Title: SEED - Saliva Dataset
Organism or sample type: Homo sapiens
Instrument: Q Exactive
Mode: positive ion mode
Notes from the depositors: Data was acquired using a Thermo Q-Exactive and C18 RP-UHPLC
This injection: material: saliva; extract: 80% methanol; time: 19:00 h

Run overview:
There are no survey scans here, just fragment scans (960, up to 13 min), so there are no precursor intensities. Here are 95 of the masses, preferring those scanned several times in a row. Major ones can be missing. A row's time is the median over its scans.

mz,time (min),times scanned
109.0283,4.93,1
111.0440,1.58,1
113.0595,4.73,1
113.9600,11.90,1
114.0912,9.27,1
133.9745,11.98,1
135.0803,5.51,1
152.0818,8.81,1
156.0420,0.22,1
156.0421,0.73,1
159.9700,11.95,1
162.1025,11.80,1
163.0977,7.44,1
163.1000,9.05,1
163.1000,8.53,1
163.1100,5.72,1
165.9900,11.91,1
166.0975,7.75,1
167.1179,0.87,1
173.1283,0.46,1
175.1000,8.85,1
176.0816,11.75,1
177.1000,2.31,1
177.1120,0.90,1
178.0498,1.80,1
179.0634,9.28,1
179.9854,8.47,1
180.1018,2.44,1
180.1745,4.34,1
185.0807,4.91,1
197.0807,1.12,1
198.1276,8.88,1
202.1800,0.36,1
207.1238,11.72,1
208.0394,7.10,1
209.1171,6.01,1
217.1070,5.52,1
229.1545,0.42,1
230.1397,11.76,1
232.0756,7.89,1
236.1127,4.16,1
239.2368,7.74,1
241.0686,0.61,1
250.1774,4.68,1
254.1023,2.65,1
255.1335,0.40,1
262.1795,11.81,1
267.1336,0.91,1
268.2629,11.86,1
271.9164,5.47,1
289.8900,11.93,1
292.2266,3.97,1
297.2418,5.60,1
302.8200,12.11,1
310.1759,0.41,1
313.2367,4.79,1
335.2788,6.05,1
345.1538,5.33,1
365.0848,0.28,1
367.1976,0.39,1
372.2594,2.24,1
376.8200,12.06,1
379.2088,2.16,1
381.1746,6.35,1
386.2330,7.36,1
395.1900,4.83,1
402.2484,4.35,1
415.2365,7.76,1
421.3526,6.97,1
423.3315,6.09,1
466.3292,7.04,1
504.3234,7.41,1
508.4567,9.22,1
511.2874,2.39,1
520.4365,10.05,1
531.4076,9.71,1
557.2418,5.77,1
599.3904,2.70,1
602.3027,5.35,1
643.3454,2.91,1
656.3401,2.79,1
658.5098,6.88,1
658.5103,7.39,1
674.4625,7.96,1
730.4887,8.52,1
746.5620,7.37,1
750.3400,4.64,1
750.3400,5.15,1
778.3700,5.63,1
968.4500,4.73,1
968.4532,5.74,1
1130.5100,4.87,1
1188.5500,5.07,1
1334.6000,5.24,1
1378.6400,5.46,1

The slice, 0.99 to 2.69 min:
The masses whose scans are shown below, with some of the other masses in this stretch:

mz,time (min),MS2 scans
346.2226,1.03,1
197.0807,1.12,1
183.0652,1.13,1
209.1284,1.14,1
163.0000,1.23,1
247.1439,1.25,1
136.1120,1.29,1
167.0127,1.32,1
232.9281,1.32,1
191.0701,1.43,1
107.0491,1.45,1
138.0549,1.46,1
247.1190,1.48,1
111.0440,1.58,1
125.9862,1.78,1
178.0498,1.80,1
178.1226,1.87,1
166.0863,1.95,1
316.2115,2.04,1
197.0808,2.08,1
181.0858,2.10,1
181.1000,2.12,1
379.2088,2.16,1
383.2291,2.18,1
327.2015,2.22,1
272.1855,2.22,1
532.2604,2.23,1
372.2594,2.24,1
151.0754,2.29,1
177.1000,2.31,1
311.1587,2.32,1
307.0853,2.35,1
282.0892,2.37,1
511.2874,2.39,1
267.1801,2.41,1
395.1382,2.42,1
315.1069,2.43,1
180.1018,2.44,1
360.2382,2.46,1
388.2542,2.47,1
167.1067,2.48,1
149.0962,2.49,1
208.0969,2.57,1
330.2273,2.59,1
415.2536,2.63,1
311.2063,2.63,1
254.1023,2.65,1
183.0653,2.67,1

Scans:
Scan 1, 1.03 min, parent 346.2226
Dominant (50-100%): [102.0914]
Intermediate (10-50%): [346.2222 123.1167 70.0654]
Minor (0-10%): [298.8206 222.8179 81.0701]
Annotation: Likely formula C17H31NO6 ([M+H]+, ion C17H32NO6+).
Possible structures for C17H31NO6 [M+H]+ (probability): CC1(C)CC(OC(=O)CCC(=O)OCCO)CC(C)(C)N1CCO (in silico), p=0.16 | CC1(C)CC(OCCOC(=O)CCC(=O)O)CC(C)(C)N1CCO (in silico), p=0.05 | not listed, p=0.79
Peaks: 346.2222 = C17H32NO6+ precursor | 123.1167 = C9H15+ | 102.0914 = C5H12NO+ | 81.0701 = C6H9+ | 70.0654 = C4H8N+

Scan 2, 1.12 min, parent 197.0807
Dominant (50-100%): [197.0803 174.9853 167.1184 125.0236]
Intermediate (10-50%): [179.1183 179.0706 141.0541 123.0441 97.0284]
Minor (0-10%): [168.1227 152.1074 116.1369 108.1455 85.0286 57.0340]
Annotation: Ion formula C10H13O4+; adduct and structure open.
Peaks: 197.0803 = C10H13O4+ precursor | 179.0706 = C10H11O3+ | 141.0541 = C7H9O3+ | 125.0236 = C6H5O3+ | 123.0441 = C7H7O2+ | 97.0284 = C5H5O2+ | 85.0286 = C4H5O2+ | 57.0340 = C3H5O+

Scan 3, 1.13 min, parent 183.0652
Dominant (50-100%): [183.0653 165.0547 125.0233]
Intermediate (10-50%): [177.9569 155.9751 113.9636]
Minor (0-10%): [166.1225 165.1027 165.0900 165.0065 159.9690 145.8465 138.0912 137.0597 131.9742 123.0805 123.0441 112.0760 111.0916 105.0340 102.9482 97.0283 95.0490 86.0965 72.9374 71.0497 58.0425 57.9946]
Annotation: Likely formula C9H10O4 ([M+H]+, ion C9H11O4+).
Peaks: 183.0653 = C9H11O4+ precursor | 165.0547 = C9H9O3+ | 137.0597 = C8H9O2+ | 125.0233 = C6H5O3+ | 123.0441 = C7H7O2+ | 105.0340 = C7H5O+ | 97.0283 = C5H5O2+ | 95.0490 = C6H7O+ | 71.0497 = C4H7O+

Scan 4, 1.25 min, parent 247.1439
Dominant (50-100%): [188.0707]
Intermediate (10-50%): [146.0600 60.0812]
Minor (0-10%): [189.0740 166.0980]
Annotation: C14H19N2O2, seen as [M]+; assigned to Hypaphorine, C[N+](C)(C)C(Cc1c[nH]c2ccccc12)C(=O)O. Likely class: Carboxylic acids and derivatives.
Possible structures for C14H19N2O2 [M]+ (probability): Hypaphorine, C[N+](C)(C)C(Cc1c[nH]c2ccccc12)C(=O)O, p=0.91 | not listed, p=0.09
Peaks: 188.0707 = C11H10NO2+ | 146.0600 = C9H8NO+ | 60.0812 = C3H10N+ protonated trimethylamine

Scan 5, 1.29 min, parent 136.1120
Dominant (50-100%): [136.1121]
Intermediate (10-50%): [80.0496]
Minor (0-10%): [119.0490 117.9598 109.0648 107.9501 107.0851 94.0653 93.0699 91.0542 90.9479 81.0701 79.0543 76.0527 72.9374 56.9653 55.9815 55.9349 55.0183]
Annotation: Ion formula C9H14N+; adduct and structure open.
Peaks: 136.1121 = C9H14N+ precursor | 107.0851 = C8H11+ | 94.0653 = C6H8N+ | 93.0699 = C7H9+ | 91.0542 = C7H7+ | 81.0701 = C6H9+ | 80.0496 = C5H6N+ | 79.0543 = C6H7+

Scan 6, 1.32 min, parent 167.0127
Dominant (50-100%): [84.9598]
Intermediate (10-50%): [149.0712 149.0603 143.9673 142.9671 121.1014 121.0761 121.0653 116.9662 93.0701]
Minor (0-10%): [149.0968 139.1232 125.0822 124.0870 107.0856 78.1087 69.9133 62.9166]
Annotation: Reads as inorganic or metal-containing ion. A better scan would help confirm this.

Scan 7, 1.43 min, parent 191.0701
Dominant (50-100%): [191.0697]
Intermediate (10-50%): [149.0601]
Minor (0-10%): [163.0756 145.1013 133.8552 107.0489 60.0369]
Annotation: Ion formula C11H11O3+; adduct and structure open.
Possible structures for C11H10O3 [M+H]+ (probability): 10-ethylidene-4-oxatricyclo[5.2.1.02,6]dec-8-ene-3,5-dione, CC=C1C2C=CC1C1C(=O)OC(=O)C21, p=0.20 | 2,3,5,6-tetrahydrofuro[3,2-g]chromen-7-one, O=C1CCc2cc3c(cc2O1)OCC3, p=0.12 | (2-methyl-1-benzofuran-5-yl) acetate, CC(=O)Oc1ccc2oc(C)cc2c1, p=0.08 | 7-acetyl-2,3-dihydrochromen-4-one, CC(=O)c1ccc2c(c1)OCCC2=O, p=0.04 | not listed, p=0.56
Peaks: 191.0697 = C11H11O3+ precursor | 163.0756 = C10H11O2+ | 149.0601 = C9H9O2+ | 107.0489 = C7H7O+

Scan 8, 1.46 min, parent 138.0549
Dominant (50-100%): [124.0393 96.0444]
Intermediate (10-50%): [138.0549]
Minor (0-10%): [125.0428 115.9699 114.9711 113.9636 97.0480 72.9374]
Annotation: Ion formula C7H8NO2+; adduct and structure open. Likely class: Pyridines and derivatives.
Peaks: 138.0549 = C7H8NO2+ precursor | 124.0393 = C6H6NO2+ | 96.0444 = C5H6NO+

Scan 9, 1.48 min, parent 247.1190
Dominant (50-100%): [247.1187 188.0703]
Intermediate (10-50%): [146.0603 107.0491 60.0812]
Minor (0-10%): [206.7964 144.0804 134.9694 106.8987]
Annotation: Best ion formula, uncertain: C12H15N4O2+.
Peaks: 247.1187 = C12H15N4O2+ precursor | 188.0703 = C11H10NO2+ | 146.0603 = C9H8NO+ | 144.0804 = C10H10N+ | 107.0491 = C7H7O+ | 60.0812 = C3H10N+

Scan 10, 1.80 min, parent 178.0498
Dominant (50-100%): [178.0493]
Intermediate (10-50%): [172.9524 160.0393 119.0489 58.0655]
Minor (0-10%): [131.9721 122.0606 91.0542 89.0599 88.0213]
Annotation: Ion formula C9H8NO3+; adduct and structure open.
Peaks: 178.0493 = C9H8NO3+ precursor | 160.0393 = C9H6NO2+ | 122.0606 = C7H8NO+ | 119.0489 = C8H7O+ | 91.0542 = C7H7+

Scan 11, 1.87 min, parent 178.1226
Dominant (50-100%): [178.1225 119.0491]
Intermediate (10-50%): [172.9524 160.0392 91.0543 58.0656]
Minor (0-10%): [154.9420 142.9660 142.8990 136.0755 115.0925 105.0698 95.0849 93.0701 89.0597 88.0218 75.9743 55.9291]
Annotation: Likely formula C11H15NO ([M+H]+, ion C11H16NO+).
Peaks: 178.1225 = C11H16NO+ precursor | 136.0755 = C8H10NO+ | 119.0491 = C8H7O+ | 105.0698 = C8H9+ | 95.0849 = C7H11+ | 93.0701 = C7H9+ | 91.0543 = C7H7+ | 58.0656 = C3H8N+

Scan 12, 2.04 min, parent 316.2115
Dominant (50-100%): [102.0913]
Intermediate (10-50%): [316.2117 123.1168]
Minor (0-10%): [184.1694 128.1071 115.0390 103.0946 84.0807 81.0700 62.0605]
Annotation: Likely formula C16H29NO5 ([M+H]+, ion C16H30NO5+). Likely class: Fatty Acyls.
Possible structures for C16H29NO5 [M+H]+ (probability): COC(=O)CCC(=O)OCCN1C(C)(C)CC(O)CC1(C)C, p=0.11 | CC1(C)CC(OC(=O)CCCC(=O)O)CC(C)(C)N1CCO (in silico), p=0.03 | COC(=O)CCC(=O)OC1CC(C)(C)N(CCO)C(C)(C)C1 (in silico), p=0.03 | not listed, p=0.83
Peaks: 316.2117 = C16H30NO5+ precursor | 123.1168 = C9H15+ | 102.0913 = C5H12NO+ | 81.0700 = C6H9+ | 62.0605 = C2H8NO+

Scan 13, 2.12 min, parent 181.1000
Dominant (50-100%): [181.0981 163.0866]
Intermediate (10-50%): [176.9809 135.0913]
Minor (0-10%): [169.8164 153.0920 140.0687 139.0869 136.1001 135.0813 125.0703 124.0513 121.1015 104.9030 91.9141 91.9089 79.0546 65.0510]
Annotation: Ion formula C9H13N2O2+; adduct and structure open.
Peaks: 181.0981 = C9H13N2O2+ precursor | 163.0866 = C9H11N2O+ | 135.0913 = C8H11N2+ | 79.0546 = C6H7+

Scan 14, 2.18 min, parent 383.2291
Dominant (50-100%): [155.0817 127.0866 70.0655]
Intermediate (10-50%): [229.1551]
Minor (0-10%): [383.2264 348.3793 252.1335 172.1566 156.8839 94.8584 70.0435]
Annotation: Likely formula C18H30N4O5 ([M+H]+, ion C18H31N4O5+). Likely class: Polypeptides.
Possible structures for C18H30N4O5 [M+H]+ (probability): CC(C)CC(NC(=O)C1CCCN1C(=O)C1CCCN1C(=O)CN)C(=O)O (in silico), p=0.10 | CCC(C)C(NC(=O)C1CCCN1C(=O)C1CCCN1C(=O)CN)C(=O)O (in silico), p=0.06 | not listed, p=0.84
Peaks: 383.2264 = C18H31N4O5+ precursor | 252.1335 = C12H18N3O3+ | 229.1551 = C11H21N2O3+ | 155.0817 = C7H11N2O2+ | 127.0866 = C6H11N2O+ | 70.0655 = C4H8N+

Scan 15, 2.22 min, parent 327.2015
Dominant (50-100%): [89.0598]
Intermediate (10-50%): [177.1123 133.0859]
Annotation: C14H30O8, seen as [M+H]+; assigned to heptaethylene glycol, OCCOCCOCCOCCOCCOCCOCCO. Likely class: Organooxygen compounds.
Possible structures for C14H30O8 [M+H]+ (probability): heptaethylene glycol, OCCOCCOCCOCCOCCOCCOCCO, p=0.98 | not listed, p=0.02
Peaks: 177.1123 = C8H17O4+ | 133.0859 = C6H13O3+ | 89.0598 = C4H9O2+

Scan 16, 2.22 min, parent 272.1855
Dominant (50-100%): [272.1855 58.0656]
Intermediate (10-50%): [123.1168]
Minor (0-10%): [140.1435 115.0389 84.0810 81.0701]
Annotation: Ion formula C14H26NO4+; adduct and structure open. Likely class: Fatty Acyls.
Peaks: 272.1855 = C14H26NO4+ precursor | 140.1435 = C9H18N+ | 123.1168 = C9H15+ | 115.0389 = C5H7O3+ | 84.0810 = C5H10N+ | 81.0701 = C6H9+ | 58.0656 = C3H8N+

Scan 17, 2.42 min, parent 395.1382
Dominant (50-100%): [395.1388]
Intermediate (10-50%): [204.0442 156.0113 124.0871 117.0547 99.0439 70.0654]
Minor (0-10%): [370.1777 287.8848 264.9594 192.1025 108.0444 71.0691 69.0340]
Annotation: Likely formula C17H22N4O5S ([M+H]+, ion C17H23N4O5S+). Likely class: Benzene and substituted derivatives.
Peaks: 395.1388 = C17H23N4O5S+ precursor | 192.1025 = C11H14NO2+ | 156.0113 = C6H6NO2S+ | 124.0871 = C6H10N3+ | 117.0547 = C5H9O3+ | 108.0444 = C6H6NO+ | 99.0439 = C5H7O2+ | 70.0654 = C4H8N+ | 69.0340 = C4H5O+

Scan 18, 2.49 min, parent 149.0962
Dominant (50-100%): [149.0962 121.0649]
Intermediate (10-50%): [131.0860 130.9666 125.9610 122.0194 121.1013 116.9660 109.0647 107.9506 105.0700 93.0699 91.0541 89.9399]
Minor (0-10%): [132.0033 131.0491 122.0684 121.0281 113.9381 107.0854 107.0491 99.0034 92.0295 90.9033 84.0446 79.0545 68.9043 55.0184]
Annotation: Ion formula C10H13O+; adduct and structure open.
Peaks: 149.0962 = C10H13O+ precursor | 131.0860 = C10H11+ | 121.1013 = C9H13+ | 121.0649 = C8H9O+ | 109.0647 = C7H9O+ | 107.0854 = C8H11+ | 107.0491 = C7H7O+ | 105.0700 = C8H9+ | 93.0699 = C7H9+ | 91.0541 = C7H7+ | 79.0545 = C6H7+ | 55.0184 = C3H3O+

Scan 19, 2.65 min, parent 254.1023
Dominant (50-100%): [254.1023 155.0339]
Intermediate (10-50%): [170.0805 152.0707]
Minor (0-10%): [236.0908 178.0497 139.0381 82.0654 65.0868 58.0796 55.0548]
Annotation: Likely formula C12H15NO5 ([M+H]+, ion C12H16NO5+).
Peaks: 254.1023 = C12H16NO5+ precursor | 178.0497 = C9H8NO3+ | 170.0805 = C8H12NO3+ | 155.0339 = C7H7O4+ | 152.0707 = C8H10NO2+ | 82.0654 = C5H8N+ | 55.0548 = C4H7+

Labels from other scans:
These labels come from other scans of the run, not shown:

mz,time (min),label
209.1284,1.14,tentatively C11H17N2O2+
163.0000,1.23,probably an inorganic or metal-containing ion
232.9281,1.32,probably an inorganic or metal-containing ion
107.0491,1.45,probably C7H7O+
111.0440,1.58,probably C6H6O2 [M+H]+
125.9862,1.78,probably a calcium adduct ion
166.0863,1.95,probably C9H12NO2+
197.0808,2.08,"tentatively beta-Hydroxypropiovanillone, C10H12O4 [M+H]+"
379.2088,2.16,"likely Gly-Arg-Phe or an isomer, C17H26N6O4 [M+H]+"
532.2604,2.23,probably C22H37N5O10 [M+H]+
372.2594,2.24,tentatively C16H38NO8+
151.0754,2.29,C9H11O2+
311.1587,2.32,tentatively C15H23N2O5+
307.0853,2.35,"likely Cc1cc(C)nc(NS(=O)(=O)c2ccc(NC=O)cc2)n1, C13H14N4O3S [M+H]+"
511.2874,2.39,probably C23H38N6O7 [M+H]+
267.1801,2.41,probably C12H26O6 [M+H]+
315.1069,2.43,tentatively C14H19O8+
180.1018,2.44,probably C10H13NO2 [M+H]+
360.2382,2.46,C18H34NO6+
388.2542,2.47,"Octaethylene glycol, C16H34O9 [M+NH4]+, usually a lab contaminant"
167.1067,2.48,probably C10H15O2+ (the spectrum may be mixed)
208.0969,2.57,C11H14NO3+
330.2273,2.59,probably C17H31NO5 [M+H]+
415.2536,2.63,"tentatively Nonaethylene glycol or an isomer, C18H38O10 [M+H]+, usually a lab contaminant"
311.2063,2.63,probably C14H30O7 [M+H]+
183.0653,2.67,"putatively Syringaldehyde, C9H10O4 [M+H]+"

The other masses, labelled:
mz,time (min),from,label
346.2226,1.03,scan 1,probably C17H31NO6 [M+H]+
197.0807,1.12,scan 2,C10H13O4+
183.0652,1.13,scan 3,probably C9H10O4 [M+H]+
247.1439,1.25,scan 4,"Hypaphorine, C14H19N2O2 [M]+"
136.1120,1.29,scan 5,C9H14N+
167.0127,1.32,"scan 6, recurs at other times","probably an inorganic or metal-containing ion (perhaps background, or a peak's tail)"
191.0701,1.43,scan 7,C11H11O3+
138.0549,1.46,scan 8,C7H8NO2+
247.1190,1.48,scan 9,tentatively C12H15N4O2+
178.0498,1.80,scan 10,C9H8NO3+
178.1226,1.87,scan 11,probably C11H15NO [M+H]+
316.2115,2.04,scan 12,probably C16H29NO5 [M+H]+
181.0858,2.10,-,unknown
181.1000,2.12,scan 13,C9H13N2O2+
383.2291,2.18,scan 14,probably C18H30N4O5 [M+H]+
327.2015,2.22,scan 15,"heptaethylene glycol, C14H30O8 [M+H]+, usually a lab contaminant"
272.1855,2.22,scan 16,C14H26NO4+
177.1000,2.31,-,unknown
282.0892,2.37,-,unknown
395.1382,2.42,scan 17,probably C17H22N4O5S [M+H]+
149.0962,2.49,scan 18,C10H13O+
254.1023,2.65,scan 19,probably C12H15NO5 [M+H]+